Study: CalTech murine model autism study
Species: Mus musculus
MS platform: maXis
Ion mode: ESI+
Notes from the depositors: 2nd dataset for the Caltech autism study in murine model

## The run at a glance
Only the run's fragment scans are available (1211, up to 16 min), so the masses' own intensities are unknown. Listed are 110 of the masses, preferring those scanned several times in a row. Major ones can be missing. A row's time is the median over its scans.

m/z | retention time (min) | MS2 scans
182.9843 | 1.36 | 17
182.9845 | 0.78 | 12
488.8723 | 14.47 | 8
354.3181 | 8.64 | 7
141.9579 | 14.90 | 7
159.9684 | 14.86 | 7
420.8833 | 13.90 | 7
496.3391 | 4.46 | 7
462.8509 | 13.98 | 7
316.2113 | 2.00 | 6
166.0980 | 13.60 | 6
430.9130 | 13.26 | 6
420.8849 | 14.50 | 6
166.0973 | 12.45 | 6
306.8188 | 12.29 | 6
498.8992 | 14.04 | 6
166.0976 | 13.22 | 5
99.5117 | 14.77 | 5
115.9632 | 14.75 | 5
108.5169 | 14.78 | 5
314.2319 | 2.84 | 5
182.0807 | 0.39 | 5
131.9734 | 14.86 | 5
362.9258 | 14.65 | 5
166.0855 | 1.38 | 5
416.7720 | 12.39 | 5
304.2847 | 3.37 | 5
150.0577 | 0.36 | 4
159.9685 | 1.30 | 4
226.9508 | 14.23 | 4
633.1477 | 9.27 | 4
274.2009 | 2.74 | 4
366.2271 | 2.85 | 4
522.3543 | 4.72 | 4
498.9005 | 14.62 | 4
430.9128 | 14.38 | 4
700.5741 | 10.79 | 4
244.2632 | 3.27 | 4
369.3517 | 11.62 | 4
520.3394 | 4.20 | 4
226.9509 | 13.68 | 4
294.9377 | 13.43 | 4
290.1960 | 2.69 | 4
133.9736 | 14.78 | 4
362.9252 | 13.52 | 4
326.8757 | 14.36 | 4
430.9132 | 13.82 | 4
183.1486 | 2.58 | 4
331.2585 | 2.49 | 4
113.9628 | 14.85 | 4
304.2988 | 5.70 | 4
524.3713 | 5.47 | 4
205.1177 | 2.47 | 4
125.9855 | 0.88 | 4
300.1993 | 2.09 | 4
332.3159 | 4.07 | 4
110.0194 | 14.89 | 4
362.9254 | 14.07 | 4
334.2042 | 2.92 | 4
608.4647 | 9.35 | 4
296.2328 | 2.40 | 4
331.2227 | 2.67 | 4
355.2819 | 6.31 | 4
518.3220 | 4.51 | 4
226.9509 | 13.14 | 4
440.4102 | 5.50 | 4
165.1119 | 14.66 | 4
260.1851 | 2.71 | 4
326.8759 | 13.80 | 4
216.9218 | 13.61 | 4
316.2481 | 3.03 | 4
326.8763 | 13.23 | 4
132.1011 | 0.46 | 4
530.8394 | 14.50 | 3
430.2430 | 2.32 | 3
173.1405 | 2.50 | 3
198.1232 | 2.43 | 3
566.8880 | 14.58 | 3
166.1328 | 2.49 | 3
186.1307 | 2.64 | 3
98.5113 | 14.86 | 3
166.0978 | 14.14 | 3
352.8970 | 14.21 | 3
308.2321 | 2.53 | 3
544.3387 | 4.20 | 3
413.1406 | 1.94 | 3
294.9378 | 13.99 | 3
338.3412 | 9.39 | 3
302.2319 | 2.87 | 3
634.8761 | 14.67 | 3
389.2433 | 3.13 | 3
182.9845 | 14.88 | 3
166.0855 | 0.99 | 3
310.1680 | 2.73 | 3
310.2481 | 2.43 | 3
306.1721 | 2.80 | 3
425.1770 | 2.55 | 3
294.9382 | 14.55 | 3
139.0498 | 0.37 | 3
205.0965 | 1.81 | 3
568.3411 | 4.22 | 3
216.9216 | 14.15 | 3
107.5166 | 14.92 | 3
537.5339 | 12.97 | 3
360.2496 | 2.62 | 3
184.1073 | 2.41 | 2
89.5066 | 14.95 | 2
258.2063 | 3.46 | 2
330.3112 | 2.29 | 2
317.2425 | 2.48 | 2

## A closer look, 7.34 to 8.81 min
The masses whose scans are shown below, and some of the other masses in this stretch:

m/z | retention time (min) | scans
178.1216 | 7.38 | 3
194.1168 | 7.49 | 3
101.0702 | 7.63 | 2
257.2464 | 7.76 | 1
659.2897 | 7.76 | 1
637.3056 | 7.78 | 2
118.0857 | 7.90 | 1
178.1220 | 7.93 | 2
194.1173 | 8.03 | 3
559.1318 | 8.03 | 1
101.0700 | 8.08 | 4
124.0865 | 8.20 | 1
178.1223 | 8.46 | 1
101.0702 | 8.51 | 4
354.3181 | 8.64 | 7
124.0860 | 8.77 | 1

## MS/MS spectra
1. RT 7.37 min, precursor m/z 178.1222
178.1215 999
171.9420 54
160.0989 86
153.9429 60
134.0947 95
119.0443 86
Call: Composition C11H16NO+; not identified further.

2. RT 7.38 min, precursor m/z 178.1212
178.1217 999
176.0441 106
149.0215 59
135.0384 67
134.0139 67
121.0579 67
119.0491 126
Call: Composition C11H16NO+; not identified further. A better scan would help confirm this.

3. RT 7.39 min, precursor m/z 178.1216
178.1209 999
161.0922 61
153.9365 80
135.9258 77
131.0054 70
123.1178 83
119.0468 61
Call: Composition C11H16NO+; not identified further. A better scan would help confirm this.

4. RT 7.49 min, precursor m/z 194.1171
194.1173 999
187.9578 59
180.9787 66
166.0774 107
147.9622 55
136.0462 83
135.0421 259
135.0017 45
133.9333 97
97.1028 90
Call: Ion formula probably C11H16NO2+.

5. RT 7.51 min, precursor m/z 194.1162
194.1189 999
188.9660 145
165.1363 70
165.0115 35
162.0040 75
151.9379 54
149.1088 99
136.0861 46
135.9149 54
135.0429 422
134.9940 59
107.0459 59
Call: Composition C11H16NO2+; not identified further. A better scan would help confirm this.

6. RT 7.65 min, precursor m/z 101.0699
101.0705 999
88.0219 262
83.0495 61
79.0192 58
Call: Ion formula probably C4H9N2O+. A better scan would help confirm this.

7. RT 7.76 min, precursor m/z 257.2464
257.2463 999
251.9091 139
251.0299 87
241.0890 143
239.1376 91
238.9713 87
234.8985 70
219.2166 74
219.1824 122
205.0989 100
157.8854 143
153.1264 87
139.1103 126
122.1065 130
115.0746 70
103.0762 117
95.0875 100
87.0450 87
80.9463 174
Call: Composition C16H33O2+; not identified further. A better scan would help confirm this.

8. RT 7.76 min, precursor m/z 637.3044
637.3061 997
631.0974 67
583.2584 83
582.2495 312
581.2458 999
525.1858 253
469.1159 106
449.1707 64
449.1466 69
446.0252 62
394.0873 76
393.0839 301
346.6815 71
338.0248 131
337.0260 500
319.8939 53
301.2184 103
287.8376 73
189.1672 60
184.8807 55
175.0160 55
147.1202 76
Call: Ion formula probably C33H51O8P2+. (p = 0.58).
Possible structures for C33H50O8P2 [M+H]+ (probability):
  0.27 CC(C)(C)c1ccc(OP2(=O)OCC3(CO2)COP(=O)(Oc2ccc(C(C)(C)C)cc2C(C)(C)C)OC3)c(C(C)(C)C)c1
  0.73 not listed
Assigned peaks:
  175.0160 C6H8O4P+
  393.0839 C15H23O8P2+
  449.1466 C19H31O8P2+
  469.1159 C21H27O8P2+
  581.2458 C29H43O8P2+
  583.2584 C29H45O8P2+
  637.3061 C33H51O8P2+ (precursor)

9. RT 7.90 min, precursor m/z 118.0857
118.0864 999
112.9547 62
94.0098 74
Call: Ion formula probably C5H12NO2+. A better scan would help confirm this.

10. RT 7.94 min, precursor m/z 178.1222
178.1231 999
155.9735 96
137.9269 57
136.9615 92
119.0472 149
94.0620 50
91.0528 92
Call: Composition C11H16NO+; not identified further.

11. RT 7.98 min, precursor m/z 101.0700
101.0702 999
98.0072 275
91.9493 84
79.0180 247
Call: Ion formula probably C4H9N2O+. A better scan would help confirm this.

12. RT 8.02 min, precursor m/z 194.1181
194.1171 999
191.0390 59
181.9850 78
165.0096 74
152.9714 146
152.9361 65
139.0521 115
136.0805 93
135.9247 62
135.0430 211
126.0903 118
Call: Likely formula C11H15NO2 ([M+H]+, ion C11H16NO2+).

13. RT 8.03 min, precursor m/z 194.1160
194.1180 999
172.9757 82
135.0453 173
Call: Ion formula probably C11H16NO2+. A better scan would help confirm this.

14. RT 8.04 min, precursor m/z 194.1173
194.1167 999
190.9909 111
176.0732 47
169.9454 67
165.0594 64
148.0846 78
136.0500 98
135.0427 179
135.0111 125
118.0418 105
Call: Ion formula probably C11H16NO2+.

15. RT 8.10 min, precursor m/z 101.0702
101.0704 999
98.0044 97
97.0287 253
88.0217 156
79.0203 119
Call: Ion formula probably C4H9N2O+. A better scan would help confirm this.

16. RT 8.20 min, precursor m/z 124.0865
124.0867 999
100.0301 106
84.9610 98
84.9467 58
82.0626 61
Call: Ion formula probably C6H10N3+.

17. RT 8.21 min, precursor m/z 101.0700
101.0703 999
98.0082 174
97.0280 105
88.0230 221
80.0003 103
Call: Ion formula probably C4H9N2O+. A better scan would help confirm this.

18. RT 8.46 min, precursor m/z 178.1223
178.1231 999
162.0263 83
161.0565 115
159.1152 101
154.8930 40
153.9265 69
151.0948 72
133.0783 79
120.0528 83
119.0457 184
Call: Composition C11H16NO+; not identified further. A better scan would help confirm this.

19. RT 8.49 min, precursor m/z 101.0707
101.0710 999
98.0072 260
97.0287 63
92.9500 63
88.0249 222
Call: Ion formula probably C4H9N2O+.

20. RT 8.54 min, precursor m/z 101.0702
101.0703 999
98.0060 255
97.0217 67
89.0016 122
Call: Ion formula probably C4H9N2O+.

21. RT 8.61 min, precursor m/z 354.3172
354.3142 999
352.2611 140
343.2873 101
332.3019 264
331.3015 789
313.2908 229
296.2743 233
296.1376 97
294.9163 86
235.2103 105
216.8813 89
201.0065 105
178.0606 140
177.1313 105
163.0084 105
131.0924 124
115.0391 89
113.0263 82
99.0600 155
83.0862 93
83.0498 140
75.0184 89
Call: Formula: undetermined. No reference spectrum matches.

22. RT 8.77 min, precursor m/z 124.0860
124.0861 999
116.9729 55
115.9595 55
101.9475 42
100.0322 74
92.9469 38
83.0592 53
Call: Ion formula probably C6H10N3+. A better scan would help confirm this.

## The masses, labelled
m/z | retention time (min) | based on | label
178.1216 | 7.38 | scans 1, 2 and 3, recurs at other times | probably C11H16NO+ (perhaps background, or a peak's tail)
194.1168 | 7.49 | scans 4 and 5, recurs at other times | tentatively C11H16NO2+ (perhaps background, or a peak's tail)
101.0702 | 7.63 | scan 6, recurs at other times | tentatively C4H9N2O+ (perhaps background, or a peak's tail)
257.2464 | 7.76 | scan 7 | probably C16H33O2+
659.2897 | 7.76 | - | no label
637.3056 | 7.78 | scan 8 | tentatively C33H51O8P2+
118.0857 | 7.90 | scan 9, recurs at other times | tentatively C5H12NO2+ (perhaps background, or a peak's tail)
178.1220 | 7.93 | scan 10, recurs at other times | probably C11H16NO+ (perhaps background, or a peak's tail)
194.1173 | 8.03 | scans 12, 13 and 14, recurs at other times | probably C11H15NO2 [M+H]+ (perhaps background, or a peak's tail)
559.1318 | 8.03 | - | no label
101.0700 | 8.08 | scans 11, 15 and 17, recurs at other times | tentatively C4H9N2O+ (perhaps background, or a peak's tail)
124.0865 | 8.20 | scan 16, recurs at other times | tentatively C6H10N3+ (perhaps background, or a peak's tail)
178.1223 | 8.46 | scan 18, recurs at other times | probably C11H16NO+ (perhaps background, or a peak's tail)
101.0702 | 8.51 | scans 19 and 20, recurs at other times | tentatively C4H9N2O+ (perhaps background, or a peak's tail)
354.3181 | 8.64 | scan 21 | no label
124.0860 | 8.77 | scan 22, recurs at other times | tentatively C6H10N3+ (perhaps background, or a peak's tail)